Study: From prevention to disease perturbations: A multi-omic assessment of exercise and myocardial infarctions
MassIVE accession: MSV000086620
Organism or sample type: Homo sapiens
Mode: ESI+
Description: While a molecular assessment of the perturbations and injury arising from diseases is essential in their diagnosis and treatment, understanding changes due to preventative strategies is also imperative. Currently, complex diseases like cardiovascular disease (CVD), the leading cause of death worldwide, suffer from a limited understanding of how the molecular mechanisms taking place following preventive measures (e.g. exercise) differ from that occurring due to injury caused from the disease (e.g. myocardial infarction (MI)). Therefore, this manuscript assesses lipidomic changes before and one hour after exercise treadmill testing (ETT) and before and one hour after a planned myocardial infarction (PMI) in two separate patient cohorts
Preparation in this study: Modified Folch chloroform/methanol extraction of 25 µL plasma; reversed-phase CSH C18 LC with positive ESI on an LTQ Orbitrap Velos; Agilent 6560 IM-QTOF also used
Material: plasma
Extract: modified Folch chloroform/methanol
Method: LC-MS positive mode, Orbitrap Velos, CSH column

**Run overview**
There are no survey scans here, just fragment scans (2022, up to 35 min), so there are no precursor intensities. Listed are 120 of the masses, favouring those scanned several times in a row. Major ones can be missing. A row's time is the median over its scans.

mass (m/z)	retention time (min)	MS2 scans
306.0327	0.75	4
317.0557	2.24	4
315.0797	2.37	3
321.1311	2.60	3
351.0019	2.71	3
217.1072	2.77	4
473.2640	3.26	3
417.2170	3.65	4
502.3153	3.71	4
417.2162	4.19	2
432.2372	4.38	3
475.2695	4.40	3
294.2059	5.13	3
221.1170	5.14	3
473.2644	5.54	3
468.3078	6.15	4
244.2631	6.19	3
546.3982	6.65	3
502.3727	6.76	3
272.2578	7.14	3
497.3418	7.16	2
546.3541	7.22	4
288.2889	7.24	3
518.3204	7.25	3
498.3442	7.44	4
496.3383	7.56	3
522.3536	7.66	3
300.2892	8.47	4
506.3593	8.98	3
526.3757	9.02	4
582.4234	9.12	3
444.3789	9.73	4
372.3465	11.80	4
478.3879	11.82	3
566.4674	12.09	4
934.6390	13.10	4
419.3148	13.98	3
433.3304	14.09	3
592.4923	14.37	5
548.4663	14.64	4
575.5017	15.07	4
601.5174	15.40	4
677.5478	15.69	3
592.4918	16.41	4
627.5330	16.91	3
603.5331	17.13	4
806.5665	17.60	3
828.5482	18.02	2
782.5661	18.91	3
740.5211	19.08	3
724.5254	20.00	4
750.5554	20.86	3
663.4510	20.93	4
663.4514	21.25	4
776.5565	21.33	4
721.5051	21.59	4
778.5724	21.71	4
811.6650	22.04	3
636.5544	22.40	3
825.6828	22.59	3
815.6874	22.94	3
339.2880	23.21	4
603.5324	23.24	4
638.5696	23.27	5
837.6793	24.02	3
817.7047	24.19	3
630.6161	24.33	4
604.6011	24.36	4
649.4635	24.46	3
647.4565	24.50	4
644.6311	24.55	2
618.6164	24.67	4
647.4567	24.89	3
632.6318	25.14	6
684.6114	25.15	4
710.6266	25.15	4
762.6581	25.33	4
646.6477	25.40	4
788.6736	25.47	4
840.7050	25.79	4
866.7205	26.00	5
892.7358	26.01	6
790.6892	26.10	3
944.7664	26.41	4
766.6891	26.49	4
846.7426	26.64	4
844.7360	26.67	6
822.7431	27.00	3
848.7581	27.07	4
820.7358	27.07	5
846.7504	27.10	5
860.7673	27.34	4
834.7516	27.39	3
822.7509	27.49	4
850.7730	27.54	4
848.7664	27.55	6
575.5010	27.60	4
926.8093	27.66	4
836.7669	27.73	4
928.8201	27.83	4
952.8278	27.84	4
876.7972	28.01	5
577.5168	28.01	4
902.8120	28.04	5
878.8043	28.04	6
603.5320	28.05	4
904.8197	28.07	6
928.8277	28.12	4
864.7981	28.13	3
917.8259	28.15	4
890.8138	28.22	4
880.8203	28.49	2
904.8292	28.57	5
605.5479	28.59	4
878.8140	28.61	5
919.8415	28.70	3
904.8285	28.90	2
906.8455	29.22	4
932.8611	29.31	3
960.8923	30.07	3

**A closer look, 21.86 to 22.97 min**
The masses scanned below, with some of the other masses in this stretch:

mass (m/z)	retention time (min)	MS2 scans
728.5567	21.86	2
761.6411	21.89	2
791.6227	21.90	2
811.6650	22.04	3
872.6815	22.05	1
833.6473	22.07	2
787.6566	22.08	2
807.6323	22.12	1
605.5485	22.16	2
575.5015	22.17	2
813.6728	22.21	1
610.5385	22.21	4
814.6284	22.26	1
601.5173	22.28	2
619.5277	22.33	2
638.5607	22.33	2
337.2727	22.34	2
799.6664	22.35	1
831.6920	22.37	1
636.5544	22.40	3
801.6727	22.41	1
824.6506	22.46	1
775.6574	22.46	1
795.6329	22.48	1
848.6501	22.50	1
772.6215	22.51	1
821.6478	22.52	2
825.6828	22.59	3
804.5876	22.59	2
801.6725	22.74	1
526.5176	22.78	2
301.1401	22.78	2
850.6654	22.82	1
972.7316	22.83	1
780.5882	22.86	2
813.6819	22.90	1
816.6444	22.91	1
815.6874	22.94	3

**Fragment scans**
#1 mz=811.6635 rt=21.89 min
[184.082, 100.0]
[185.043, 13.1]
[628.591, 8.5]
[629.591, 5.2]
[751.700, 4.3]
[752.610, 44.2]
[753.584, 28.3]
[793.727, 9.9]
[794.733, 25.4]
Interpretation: Best ion formula, uncertain: C47H92N2O6P+.

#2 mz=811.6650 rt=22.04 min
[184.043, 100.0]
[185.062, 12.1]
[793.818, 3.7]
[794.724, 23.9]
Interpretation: Likely the lipid SM 42:3;O2 (C47H91N2O6P, [M+H]+). This scan alone may not settle the call.

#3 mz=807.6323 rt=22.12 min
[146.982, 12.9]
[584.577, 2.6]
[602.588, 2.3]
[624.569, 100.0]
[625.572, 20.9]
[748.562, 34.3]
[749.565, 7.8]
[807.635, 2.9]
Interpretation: Tentatively the lipid SM 40:2;O2 (C45H89N2O6P, [M+Na]+).
Annotated peaks: 146.982 C2H5NaO4P+; 748.562 C42H80NNaO6P+ (C3H9N lost); 807.635 C45H89N2NaO6P+ precursor

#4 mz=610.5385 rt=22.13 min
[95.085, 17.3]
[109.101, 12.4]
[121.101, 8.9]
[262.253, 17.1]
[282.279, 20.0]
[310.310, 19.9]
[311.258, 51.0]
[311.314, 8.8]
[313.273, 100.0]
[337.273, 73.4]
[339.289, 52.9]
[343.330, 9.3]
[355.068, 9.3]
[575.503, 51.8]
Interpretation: Fragments are those of a diacylglycerol. Mass fits DG 34:2, C37H68O5, as [M+NH4]+. Sum composition; the individual chains are not resolved.
Annotated peaks: 95.085 C7H11+; 109.101 C8H13+; 121.101 C9H13+; 262.253 C18H32N+; 282.279 C18H36NO+; 310.310 C20H40NO+; 311.258 C19H35O3+; 313.273 C19H37O3+; 337.273 C21H37O3+; 339.289 C21H39O3+; 575.503 C37H67O4+ (H2O + NH3 lost)

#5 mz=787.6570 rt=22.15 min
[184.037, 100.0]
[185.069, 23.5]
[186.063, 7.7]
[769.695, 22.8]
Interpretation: Tentatively the lipid SM 40:2;O2 (C45H89N2O6P, [M+H]+). The selected precursor is its M+2 isotope peak.

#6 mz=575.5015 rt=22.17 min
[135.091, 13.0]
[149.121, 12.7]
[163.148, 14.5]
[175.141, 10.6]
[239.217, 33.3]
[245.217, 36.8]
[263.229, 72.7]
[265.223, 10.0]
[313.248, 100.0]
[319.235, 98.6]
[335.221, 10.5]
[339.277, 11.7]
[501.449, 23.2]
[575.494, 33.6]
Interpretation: Elutes with scan 4, and together they fit one molecule, C37H68O5, as [M+NH4]+ there and [M+H-H2O]+ here. That would make the ion C37H67O4+.

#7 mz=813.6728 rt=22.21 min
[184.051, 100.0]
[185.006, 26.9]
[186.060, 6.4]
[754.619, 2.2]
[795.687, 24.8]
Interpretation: Tentatively the lipid SM 42:3;O2 (C47H91N2O6P, [M+H]+). The selected precursor is its M+2 isotope peak.

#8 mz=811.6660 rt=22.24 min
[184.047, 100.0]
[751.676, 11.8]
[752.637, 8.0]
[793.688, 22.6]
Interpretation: Best ion formula, uncertain: C47H92N2O6P+. This scan alone may not settle the call.

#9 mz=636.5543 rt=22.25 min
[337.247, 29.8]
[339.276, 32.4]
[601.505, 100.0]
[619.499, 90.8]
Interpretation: Best ion formula, uncertain: C39H74NO5+. This scan alone may not settle the call.

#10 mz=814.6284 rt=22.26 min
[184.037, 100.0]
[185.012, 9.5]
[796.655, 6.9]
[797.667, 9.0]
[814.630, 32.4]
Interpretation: Best ion formula, uncertain: C46H89NO8P+.
Annotated peaks: 184.037 C4H11NO5P+; 814.630 C46H89NO8P+ precursor

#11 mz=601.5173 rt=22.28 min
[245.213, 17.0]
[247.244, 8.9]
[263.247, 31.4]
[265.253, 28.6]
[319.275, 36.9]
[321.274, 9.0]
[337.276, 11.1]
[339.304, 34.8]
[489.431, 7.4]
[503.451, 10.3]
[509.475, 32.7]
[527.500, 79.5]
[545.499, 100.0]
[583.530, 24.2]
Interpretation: Best ion formula, uncertain: C39H69O4+. This scan alone may not settle the call.

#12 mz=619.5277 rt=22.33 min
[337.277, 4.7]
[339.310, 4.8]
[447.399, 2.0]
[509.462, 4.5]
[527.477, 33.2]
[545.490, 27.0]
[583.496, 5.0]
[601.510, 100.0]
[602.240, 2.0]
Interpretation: The ion is C39H71O5+. This scan alone may not settle the call.

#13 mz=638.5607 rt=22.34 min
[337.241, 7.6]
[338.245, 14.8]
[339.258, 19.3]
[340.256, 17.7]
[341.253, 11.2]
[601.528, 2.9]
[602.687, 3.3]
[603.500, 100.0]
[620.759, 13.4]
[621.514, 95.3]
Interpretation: Best ion formula, uncertain: C39H74NO5+. The selected precursor is its M+2 isotope peak.

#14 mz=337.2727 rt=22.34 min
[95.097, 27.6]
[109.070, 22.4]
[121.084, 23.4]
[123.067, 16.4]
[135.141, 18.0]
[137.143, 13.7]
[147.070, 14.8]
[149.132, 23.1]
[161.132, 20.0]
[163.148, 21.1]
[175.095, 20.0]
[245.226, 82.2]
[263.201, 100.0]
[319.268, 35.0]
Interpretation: The ion is C21H37O3+.
Annotated peaks: 149.132 C11H17+ (C10H20O3 lost); 161.132 C12H17+ (C9H20O3 lost); 163.148 C12H19+ (C9H18O3 lost); 245.226 C18H29+ (C3H8O3 lost); 263.201 C17H27O2+ (C4H10O lost)

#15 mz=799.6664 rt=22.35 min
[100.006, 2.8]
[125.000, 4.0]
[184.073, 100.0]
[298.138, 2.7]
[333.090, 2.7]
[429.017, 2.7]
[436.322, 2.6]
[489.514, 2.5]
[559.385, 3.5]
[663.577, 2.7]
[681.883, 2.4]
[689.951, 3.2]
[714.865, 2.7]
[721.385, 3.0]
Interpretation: SM 41:2;O2, C46H91N2O6P, [M+H]+; sphingomyelin by its class-specific fragments. Only the total of carbons and double bonds is known.
Annotated peaks: 184.073 C5H15NO4P+

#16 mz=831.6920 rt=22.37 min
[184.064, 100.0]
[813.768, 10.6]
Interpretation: Ion C47H96N2O7P+, likely [M+H]+ of C47H95N2O7P; structure open. This scan alone may not settle the call.

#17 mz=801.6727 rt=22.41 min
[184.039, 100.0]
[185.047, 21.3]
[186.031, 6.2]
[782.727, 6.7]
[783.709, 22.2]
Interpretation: Tentatively the lipid SM 41:2;O2 (C46H91N2O6P, [M+H]+). The selected precursor is its M+2 isotope peak.

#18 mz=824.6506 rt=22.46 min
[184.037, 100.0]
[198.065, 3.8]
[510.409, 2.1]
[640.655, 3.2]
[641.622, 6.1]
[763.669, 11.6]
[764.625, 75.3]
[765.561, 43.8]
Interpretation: The ion is C48H91NO7P+. This scan alone may not settle the call.

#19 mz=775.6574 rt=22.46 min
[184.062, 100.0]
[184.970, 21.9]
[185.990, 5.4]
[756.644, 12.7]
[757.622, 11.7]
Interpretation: Best ion formula, uncertain: C44H90N2O6P+. The selected precursor is its M+2 isotope peak.

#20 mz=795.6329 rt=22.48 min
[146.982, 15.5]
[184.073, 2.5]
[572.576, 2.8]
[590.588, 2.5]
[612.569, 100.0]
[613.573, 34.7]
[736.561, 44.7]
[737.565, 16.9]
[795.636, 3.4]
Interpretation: Ion C44H89N2NaO6P+, likely [M+Na]+ of C44H89N2O6P; structure open. Likely class: Sphingolipids.
Annotated peaks: 146.982 C2H5NaO4P+; 736.561 C41H80NNaO6P+ (C3H9N lost); 795.636 C44H89N2NaO6P+ precursor

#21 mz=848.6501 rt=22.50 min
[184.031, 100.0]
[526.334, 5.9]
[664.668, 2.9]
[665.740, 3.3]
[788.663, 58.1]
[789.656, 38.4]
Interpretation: Ion C50H91NO7P+, likely [M+H]+ of C50H90NO7P; structure open. This scan alone may not settle the call.

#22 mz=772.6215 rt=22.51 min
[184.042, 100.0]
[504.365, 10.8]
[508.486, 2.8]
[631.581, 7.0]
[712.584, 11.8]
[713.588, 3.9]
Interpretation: Best ion formula, uncertain: C44H87NO7P+. This scan alone may not settle the call. Much of the strong signal is not assigned to this ion.

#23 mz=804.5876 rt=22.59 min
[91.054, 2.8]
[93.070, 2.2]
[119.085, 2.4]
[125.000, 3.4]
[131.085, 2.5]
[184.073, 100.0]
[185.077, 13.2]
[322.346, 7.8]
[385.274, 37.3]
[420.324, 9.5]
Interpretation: The ion is C47H83NO7P+. Likely class: Glycerophospholipids.
Annotated peaks: 184.073 C5H15NO4P+; 322.346 C22H44N+; 385.274 C25H37O3+

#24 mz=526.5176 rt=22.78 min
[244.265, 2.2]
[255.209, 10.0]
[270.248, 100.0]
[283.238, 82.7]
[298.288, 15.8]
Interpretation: Best ion formula, uncertain: C33H68NO3+. Much of the strong signal is not assigned to this ion.

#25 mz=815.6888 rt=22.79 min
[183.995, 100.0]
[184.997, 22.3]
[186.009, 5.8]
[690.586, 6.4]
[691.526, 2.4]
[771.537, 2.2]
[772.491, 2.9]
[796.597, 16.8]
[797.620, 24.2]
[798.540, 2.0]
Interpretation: Best ion formula, uncertain: C47H94N2O6P+. The selected precursor is its M+2 isotope peak.

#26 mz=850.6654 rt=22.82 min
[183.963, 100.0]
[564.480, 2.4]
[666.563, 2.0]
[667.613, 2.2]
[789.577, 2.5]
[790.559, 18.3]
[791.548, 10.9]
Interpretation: Best ion formula, uncertain: C50H93NO7P+. This scan alone may not settle the call.

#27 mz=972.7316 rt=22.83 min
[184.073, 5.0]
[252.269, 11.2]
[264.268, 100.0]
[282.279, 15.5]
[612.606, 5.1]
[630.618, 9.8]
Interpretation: Lipid Hex2Cer 42:2;O2 (C54H101NO13, [M+H]+); chains and positions are not fixed.
Annotated peaks: 252.269 C17H34N+; 264.268 C18H34N+; 282.279 C18H36NO+; 612.606 C42H78NO+; 630.618 C42H80NO2+

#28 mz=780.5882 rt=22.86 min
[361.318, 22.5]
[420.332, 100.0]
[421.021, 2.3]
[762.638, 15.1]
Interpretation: Best ion formula, uncertain: C45H83NO7P+. This scan alone may not settle the call.

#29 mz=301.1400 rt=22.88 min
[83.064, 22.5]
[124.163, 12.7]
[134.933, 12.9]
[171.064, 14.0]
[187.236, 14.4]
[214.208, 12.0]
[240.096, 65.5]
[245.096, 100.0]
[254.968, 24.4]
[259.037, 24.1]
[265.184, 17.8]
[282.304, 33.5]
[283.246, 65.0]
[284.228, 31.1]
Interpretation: Best ion formula, uncertain: C16H22NaO4+. This scan alone may not settle the call.

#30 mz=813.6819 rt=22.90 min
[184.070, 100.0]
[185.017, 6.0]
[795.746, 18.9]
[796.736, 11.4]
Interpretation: Best ion formula, uncertain: C47H94N2O6P+. This scan alone may not settle the call.

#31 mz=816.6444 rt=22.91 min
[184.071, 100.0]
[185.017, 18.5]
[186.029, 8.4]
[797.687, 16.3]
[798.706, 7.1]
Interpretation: The ion is C46H91NO8P+.

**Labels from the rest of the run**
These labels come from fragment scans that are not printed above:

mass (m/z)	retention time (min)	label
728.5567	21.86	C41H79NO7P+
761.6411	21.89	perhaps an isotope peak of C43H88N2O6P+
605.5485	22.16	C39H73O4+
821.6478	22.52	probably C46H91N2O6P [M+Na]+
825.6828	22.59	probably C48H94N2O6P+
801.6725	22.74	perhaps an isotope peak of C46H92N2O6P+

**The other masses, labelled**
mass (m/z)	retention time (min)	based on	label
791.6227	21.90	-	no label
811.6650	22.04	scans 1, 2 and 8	likely SM 42:3;O2, C47H91N2O6P [M+H]+
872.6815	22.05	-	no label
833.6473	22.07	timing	probably [M+Na]+ of the molecule that gives 811.6650 (likely SM 42:3;O2)
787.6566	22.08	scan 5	perhaps an isotope peak of C45H90N2O6P+
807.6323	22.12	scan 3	tentatively SM 40:2;O2, C45H89N2O6P [M+Na]+
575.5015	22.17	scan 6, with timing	probably [M+H-H2O]+ of the molecule that gives 610.5385 (DG 34:2)
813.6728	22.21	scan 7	perhaps an isotope peak of C47H92N2O6P+
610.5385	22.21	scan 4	DG 34:2, C37H68O5 [M+NH4]+
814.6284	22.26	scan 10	tentatively C46H89NO8P+
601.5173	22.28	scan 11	tentatively C39H69O4+
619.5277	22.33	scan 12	probably C39H71O5+
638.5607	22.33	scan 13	perhaps an isotope peak of C39H74NO5+
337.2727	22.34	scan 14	C21H37O3+
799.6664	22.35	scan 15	SM 41:2;O2, C46H91N2O6P [M+H]+
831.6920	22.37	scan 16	probably C47H95N2O7P [M+H]+
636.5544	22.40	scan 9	tentatively C39H74NO5+
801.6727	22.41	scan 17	perhaps an isotope peak of C46H92N2O6P+
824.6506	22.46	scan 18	probably C48H91NO7P+
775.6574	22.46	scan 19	perhaps an isotope peak of C44H90N2O6P+
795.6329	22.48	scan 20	probably C44H89N2O6P [M+Na]+
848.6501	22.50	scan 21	probably C50H90NO7P [M+H]+
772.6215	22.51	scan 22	tentatively C44H87NO7P+ (the spectrum may be mixed)
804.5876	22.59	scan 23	C47H83NO7P+
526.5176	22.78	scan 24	tentatively C33H68NO3+ (the spectrum may be mixed)
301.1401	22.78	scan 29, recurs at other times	tentatively C16H22NaO4+ (perhaps background, or a peak's tail)
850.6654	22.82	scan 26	tentatively C50H93NO7P+
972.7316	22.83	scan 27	Hex2Cer 42:2;O2, C54H101NO13 [M+H]+
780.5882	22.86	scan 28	tentatively C45H83NO7P+
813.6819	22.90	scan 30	tentatively C47H94N2O6P+
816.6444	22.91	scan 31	probably C46H91NO8P+
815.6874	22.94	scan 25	perhaps an isotope peak of C47H94N2O6P+

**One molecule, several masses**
- At 22.04 min, 2 masses probably come from one molecule, likely SM 42:3;O2 (C47H91N2O6P): 811.6650 [M+H]+ and 833.6473 [M+Na]+.
- At 22.21 min, 2 masses probably come from one molecule, DG 34:2 (C37H68O5): 610.5385 [M+NH4]+ and 575.5015 [M+H-H2O]+.